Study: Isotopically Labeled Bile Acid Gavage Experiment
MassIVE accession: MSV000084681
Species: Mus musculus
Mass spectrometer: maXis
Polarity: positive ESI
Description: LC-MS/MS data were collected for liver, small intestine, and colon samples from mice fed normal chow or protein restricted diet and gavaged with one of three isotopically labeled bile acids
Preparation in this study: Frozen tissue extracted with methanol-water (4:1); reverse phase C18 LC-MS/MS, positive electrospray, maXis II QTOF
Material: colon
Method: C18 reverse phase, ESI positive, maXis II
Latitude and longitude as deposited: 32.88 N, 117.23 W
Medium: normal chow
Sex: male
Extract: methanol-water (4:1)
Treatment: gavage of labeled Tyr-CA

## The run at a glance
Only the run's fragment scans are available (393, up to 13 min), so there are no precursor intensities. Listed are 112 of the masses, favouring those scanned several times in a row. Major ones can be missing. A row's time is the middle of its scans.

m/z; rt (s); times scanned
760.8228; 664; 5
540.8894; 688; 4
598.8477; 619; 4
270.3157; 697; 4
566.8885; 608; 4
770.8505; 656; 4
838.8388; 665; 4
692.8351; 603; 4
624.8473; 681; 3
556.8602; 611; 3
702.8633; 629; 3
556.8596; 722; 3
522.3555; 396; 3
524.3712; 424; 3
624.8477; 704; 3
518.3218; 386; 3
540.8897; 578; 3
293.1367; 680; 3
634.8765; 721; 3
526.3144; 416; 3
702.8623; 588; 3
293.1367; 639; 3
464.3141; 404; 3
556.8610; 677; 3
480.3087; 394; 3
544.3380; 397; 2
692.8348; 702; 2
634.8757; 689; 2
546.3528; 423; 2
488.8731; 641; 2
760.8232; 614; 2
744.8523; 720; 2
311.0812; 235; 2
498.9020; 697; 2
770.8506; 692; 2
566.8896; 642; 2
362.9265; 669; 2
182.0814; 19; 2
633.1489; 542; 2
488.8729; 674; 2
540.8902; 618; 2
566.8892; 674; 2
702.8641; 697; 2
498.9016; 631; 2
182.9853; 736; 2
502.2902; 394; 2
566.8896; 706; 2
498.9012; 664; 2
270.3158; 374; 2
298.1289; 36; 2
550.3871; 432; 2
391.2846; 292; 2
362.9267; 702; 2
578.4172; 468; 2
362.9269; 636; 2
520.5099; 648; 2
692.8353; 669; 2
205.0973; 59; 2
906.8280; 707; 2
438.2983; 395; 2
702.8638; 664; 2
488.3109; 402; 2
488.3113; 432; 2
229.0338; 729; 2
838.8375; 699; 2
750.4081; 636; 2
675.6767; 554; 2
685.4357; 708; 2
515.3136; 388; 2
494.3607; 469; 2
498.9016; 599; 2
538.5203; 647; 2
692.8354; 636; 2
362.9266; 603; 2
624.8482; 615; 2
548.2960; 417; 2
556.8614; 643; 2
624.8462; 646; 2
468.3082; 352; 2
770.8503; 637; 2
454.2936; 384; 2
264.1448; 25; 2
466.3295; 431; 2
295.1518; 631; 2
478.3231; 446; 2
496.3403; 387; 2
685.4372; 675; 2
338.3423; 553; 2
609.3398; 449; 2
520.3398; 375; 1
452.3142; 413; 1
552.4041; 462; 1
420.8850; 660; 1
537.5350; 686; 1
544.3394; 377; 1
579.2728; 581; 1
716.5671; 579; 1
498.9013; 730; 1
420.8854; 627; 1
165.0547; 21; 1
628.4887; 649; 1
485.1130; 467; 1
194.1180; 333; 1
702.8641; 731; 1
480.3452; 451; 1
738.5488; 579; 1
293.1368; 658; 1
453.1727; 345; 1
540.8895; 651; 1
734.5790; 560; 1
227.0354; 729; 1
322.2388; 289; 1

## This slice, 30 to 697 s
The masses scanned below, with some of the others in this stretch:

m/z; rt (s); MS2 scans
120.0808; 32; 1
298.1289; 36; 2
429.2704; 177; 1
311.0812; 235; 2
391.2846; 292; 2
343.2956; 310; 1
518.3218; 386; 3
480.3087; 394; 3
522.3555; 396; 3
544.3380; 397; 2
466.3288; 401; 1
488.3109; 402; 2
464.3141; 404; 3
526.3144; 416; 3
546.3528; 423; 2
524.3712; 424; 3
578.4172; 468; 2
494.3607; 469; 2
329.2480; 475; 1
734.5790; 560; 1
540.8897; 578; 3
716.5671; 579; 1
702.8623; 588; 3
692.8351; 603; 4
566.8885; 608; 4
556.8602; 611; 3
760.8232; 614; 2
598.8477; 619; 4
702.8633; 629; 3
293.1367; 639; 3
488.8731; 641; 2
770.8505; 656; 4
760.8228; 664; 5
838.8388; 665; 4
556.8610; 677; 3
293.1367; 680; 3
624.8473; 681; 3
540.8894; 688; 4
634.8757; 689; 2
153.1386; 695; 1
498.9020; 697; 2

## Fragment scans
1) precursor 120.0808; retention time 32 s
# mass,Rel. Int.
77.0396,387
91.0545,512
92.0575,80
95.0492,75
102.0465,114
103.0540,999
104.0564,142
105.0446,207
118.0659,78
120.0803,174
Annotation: Composition C8H10N+; not identified further.
Annotated peaks: 77.0396: C6H5+ loss of C2H5N; 91.0545: C7H7+ loss of CH3N; 102.0465: C8H6+•; 103.0540: C8H7+ loss of NH3; 120.0803: precursor

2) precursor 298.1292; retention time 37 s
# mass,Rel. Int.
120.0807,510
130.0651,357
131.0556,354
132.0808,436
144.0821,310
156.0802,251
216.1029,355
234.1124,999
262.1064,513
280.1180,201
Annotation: C14H20NO6+; most likely C14H19NO6 as [M+H]+. No structure assigned. Class: Carboxylic acids and derivatives.
Chance of each structure for C14H19NO6 [M+H]+: 0.28 O=C(O)C(Cc1ccccc1)NCC1(O)OCC(O)C1O; 0.05 O=CC(NC(Cc1ccccc1)C(=O)O)C(O)C(O)CO (in silico); 0.03 O=C(O)C(Cc1ccccc1)N=CC(O)C(O)C(O)CO (in silico); 0.64 something else
Annotated peaks: 120.0807: C8H10N+ loss of C6H10O6; 130.0651: C9H8N+ loss of C5H12O6; 132.0808: C9H10N+ loss of C5H10O6; 156.0802: C11H10N+; 216.1029: C13H14NO2+; 234.1124: C13H16NO3+ loss of CH2O2 + H2O; 280.1180: C14H18NO5+ loss of H2O

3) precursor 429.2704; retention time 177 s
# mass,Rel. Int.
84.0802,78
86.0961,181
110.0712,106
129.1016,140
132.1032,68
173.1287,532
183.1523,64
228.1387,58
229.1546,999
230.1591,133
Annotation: C20H37N4O6+; most likely C20H36N4O6 as [M+H]+. No structure assigned.
Chance of each structure for C20H36N4O6 [M+H]+: 0.07 CCC(C)C(NC(=O)C1CCCN1C(=O)C(NC(=O)C(N)C(C)O)C(C)C)C(=O)O (in silico); 0.06 CC(C)CC(NC(=O)C1CCCN1C(=O)C(NC(=O)C(N)C(C)O)C(C)C)C(=O)O (in silico); 0.87 something else
Annotated peaks: 84.0802: C5H10N+; 86.0961: C5H12N+; 110.0712: C5H8N3+; 129.1016: C6H13N2O+; 173.1287: C8H17N2O2+; 228.1387: C15H18NO+; 229.1546: C11H21N2O3+

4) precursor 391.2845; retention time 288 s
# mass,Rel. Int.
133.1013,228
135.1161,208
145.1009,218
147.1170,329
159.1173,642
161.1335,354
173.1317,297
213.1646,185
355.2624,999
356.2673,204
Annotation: C24H39O4+; most likely C24H38O4 as [M+H]+. No structure assigned. Class: Steroids and steroid derivatives.
Chance of each structure: 0.16 CC(CCC(=O)O)C1CCC2C3CC(=O)C4CC(O)CCC4(C)C3CCC12C as [M+H]+; 0.06 3beta,7beta-Dihydroxychol-5-en-24-oic Acid, CC(CCC(=O)O)C1CCC2C3C(O)C=C4CC(O)CCC4(C)C3CCC12C as [M+H]+; 0.04 Muricholic acid, CC(CCC(=O)O)C1CCC2C3C(O)C(O)C4CC(O)CCC4(C)C3CCC12C as [M+H-H2O]+; 0.04 12alpha-hydroxy-3-oxo-5beta-cholan-24-oate, CC(CCC(=O)O)C1CCC2C3CCC4CC(=O)CCC4(C)C3CC(O)C12C as [M+H]+; 0.70 something else
Annotated peaks: 133.1013: C10H13+; 135.1161: C10H15+; 145.1009: C11H13+; 147.1170: C11H15+; 159.1173: C12H15+; 161.1335: C12H17+; 213.1646: C16H21+ loss of C8H18O4; 355.2624: C24H35O2+ loss of 2 H2O

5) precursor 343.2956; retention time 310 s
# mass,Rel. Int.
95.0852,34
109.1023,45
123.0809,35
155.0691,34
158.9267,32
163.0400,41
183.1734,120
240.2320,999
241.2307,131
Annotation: Composition C19H39N2O3+; not identified further. Class: Carboxylic acids and derivatives.
Annotated peaks: 240.2320: C15H30NO+ loss of C4H9NO2

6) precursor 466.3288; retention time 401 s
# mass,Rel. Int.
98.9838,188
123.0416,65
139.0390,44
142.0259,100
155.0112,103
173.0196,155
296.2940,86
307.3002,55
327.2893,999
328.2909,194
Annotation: Composition C23H49NO6P+; not identified further. Class: Glycerophospholipids.
Annotated peaks: 98.9838: H4O4P+; 139.0390: C7H7O3+; 142.0259: C2H9NO4P+; 155.0112: C3H8O5P+; 296.2940: C19H38NO+ loss of C4H11O5P; 307.3002: C21H39O+; 327.2893: C20H39O3+ loss of C3H10NO3P

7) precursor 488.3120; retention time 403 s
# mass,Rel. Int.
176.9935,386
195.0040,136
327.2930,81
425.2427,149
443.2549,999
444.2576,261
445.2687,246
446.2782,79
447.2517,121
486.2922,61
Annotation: Likely the lipid LPE O-18:1 (C23H48NO6P, [M+Na]+). This ion alone may not settle the call.
Annotated peaks: 176.9935: C3H7NaO5P+; 195.0040: C3H9NaO6P+; 443.2549: C21H41NaO6P+ loss of C2H7N; 445.2687: C21H43NaO6P+ loss of C2H5N

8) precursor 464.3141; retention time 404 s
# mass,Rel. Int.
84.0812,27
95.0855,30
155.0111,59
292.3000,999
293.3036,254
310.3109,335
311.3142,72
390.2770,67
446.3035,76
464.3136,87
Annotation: C23H47NO6P+; most likely C23H46NO6P as [M+H]+. No structure assigned. Class: Glycerophospholipids.
Chance of each structure for C23H46NO6P [M+H]+: 0.13 CCCCCC=CCC=CCCCCCCCCNCCOP(=O)(O)OCC(O)CO (in silico); 0.87 something else
Annotated peaks: 155.0111: C3H8O5P+; 292.3000: C20H38N+ loss of C3H9O6P; 310.3109: C20H40NO+ loss of C3H7O5P; 390.2770: C20H41NO4P+ loss of C3H6O2; 446.3035: C23H45NO5P+ loss of H2O; 464.3136: precursor

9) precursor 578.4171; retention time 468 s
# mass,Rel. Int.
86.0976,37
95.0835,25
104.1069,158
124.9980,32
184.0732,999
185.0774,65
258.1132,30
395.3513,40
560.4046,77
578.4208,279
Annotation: Lipid: LPC 22:1 (C30H60NO7P, [M+H]+).
Annotated peaks: 104.1069: C5H14NO+; 184.0732: C5H15NO4P+; 578.4208: precursor

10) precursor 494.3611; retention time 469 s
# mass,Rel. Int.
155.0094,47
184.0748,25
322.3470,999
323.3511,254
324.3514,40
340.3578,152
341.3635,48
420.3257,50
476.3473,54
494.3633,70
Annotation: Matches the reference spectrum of LPE O-20:1: C25H52NO6P, ion [M+H]+. Double-bond position and branching are not determined. Belongs to ether lysophosphatidylethanolamine.
Annotated peaks: 322.3470: C22H44N+ loss of C3H9O6P; 340.3578: C22H46NO+ loss of C3H7O5P; 420.3257: C22H47NO4P+ loss of C3H6O2; 494.3633: precursor

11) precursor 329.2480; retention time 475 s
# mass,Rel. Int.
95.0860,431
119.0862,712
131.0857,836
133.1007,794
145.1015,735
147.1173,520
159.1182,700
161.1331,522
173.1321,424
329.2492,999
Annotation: Composition C22H33O2+; not identified further. Class: Fatty Acyls.
Annotated peaks: 95.0860: C7H11+; 119.0862: C9H11+; 131.0857: C10H11+ loss of C12H22O2; 133.1007: C10H13+ loss of C12H20O2; 145.1015: C11H13+ loss of C11H20O2; 147.1173: C11H15+ loss of C11H18O2; 161.1331: C12H17+ loss of C10H16O2; 173.1321: C13H17+ loss of C9H16O2; 329.2492: precursor

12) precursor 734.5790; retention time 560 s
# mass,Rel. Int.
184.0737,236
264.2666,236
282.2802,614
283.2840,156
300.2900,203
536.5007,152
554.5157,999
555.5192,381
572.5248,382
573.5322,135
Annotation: C40H80NO10+; most likely C40H79NO10 as [M+H]+. No structure assigned. Class: Sphingolipids.
Annotated peaks: 282.2802: C18H36NO+; 300.2900: C18H38NO2+; 554.5157: C34H68NO4+ loss of C6H12O6; 572.5248: C34H70NO5+ loss of C6H10O5

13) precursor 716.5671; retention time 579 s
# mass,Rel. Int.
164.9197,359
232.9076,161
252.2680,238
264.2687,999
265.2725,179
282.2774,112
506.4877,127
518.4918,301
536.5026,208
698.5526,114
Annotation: C40H78NO9+; most likely C40H77NO9 as [M+H]+. No structure assigned. Class: Sphingolipids.
Annotated peaks: 252.2680: C17H34N+; 264.2687: C18H34N+; 518.4918: C34H64NO2+ loss of C6H14O7; 536.5026: C34H66NO3+ loss of C6H12O6

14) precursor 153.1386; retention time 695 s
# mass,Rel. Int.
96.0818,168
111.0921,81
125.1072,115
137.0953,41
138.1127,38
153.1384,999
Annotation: Composition C9H17N2+; not identified further. Class: Azepanes.
Annotated peaks: 96.0818: C6H10N+ loss of C3H7N; 111.0921: C6H11N2+ loss of C3H6; 125.1072: C7H13N2+ loss of C2H4; 153.1384: precursor

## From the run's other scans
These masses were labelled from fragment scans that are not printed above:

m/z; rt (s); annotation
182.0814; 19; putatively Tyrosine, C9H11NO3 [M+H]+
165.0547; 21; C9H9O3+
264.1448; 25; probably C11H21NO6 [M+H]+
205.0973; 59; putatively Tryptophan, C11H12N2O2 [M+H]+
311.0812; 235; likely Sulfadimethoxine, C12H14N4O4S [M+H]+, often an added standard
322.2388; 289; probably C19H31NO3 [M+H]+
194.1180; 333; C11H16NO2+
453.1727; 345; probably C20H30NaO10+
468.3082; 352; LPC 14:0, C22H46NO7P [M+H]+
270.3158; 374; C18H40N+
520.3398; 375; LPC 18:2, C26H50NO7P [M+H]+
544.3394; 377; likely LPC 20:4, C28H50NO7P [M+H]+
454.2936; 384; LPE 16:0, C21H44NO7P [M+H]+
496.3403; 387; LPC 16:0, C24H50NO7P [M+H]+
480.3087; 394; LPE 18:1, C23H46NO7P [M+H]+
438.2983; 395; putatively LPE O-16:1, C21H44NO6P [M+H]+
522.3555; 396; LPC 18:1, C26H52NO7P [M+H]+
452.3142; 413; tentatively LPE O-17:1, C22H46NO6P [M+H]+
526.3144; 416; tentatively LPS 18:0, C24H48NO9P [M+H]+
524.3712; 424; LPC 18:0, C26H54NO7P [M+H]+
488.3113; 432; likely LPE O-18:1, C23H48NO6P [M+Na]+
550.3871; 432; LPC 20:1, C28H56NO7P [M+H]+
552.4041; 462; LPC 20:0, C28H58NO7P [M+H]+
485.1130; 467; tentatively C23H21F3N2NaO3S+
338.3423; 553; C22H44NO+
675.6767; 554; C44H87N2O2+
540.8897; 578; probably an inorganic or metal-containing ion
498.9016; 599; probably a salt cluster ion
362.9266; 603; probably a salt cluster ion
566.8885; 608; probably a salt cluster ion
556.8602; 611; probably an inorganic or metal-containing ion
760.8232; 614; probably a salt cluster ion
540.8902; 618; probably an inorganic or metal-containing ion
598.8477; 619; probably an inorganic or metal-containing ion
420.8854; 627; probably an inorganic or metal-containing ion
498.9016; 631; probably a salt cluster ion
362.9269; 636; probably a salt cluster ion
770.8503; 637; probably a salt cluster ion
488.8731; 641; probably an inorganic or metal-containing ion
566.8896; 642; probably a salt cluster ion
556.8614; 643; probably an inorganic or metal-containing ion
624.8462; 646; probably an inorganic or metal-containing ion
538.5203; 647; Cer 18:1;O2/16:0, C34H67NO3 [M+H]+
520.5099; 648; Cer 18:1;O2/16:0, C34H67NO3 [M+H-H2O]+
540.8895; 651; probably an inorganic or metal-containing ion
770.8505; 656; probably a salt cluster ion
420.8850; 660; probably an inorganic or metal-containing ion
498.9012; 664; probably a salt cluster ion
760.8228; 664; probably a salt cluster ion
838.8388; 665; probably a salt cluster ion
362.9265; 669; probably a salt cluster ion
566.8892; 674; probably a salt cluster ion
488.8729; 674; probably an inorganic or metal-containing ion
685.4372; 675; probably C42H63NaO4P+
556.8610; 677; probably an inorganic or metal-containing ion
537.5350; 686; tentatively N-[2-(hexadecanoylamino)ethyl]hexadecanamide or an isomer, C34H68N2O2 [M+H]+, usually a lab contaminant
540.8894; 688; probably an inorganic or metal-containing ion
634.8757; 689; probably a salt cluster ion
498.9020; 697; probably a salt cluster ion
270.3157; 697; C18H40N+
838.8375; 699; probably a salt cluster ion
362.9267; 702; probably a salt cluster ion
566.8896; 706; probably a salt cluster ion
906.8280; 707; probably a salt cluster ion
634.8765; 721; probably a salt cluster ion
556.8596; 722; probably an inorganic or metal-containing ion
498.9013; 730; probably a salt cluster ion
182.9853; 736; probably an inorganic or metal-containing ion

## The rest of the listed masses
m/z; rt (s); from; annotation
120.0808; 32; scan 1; C8H10N+
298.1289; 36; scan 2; probably C14H19NO6 [M+H]+
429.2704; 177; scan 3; probably C20H36N4O6 [M+H]+
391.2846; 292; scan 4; probably C24H38O4 [M+H]+
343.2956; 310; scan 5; C19H39N2O3+
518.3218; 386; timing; probably [M+Na]+ of the molecule that gives 496.3403 (LPC 16:0)
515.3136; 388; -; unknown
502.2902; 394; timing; probably [M+Na]+ of the molecule that gives 480.3087 (LPE 18:1)
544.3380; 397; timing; probably [M+Na]+ of the molecule that gives 522.3555 (LPC 18:1)
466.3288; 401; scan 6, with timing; probably [M+H]+ of the molecule that gives 488.3109 (likely LPE O-18:1)
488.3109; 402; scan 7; likely LPE O-18:1, C23H48NO6P [M+Na]+
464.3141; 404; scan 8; probably C23H46NO6P [M+H]+
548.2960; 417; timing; probably [M+Na]+ of the molecule that gives 526.3144 (tentatively LPS 18:0)
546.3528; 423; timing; probably [M+Na]+ of the molecule that gives 524.3712 (LPC 18:0)
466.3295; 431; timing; probably [M+H]+ of the molecule that gives 488.3113 (likely LPE O-18:1)
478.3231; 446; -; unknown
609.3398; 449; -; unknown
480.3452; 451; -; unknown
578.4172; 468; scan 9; LPC 22:1, C30H60NO7P [M+H]+
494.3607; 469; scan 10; putatively LPE O-20:1, C25H52NO6P [M+H]+
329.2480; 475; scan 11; C22H33O2+
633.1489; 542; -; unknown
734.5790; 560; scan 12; probably C40H79NO10 [M+H]+
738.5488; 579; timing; probably [M+Na]+ of the molecule that gives 716.5671 (C40H77NO9)
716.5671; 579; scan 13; probably C40H77NO9 [M+H]+
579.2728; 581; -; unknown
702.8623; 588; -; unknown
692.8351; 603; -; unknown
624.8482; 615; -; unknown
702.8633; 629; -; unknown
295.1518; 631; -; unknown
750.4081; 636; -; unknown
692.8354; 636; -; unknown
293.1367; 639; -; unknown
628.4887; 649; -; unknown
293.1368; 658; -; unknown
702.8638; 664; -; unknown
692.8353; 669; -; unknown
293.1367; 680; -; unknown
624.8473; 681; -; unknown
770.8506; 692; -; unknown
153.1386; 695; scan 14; C9H17N2+
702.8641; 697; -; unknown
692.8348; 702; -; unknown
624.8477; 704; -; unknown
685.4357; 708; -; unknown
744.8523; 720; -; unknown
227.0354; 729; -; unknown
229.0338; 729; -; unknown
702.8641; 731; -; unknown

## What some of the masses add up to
- At 387 s, 2 masses probably come from one molecule, LPC 16:0 (C24H50NO7P): 496.3403 [M+H]+ and 518.3218 [M+Na]+.
- At 394 s, 2 masses probably come from one molecule, LPE 18:1 (C23H46NO7P): 480.3087 [M+H]+ and 502.2902 [M+Na]+.
- At 396 s, 2 masses probably come from one molecule, LPC 18:1 (C26H52NO7P): 522.3555 [M+H]+ and 544.3380 [M+Na]+.
- At 402 s, 2 masses probably come from one molecule, likely LPE O-18:1 (C23H48NO6P): 488.3109 [M+Na]+ and 466.3288 [M+H]+.
- At 416 s, 2 masses probably come from one molecule, tentatively LPS 18:0 (C24H48NO9P): 526.3144 [M+H]+ and 548.2960 [M+Na]+.
- At 424 s, 2 masses probably come from one molecule, LPC 18:0 (C26H54NO7P): 524.3712 [M+H]+ and 546.3528 [M+Na]+.
- At 432 s, 2 masses probably come from one molecule, likely LPE O-18:1 (C23H48NO6P): 488.3113 [M+Na]+ and 466.3295 [M+H]+.
- At 579 s, 2 masses probably come from one molecule, C40H77NO9: 716.5671 [M+H]+ and 738.5488 [M+Na]+.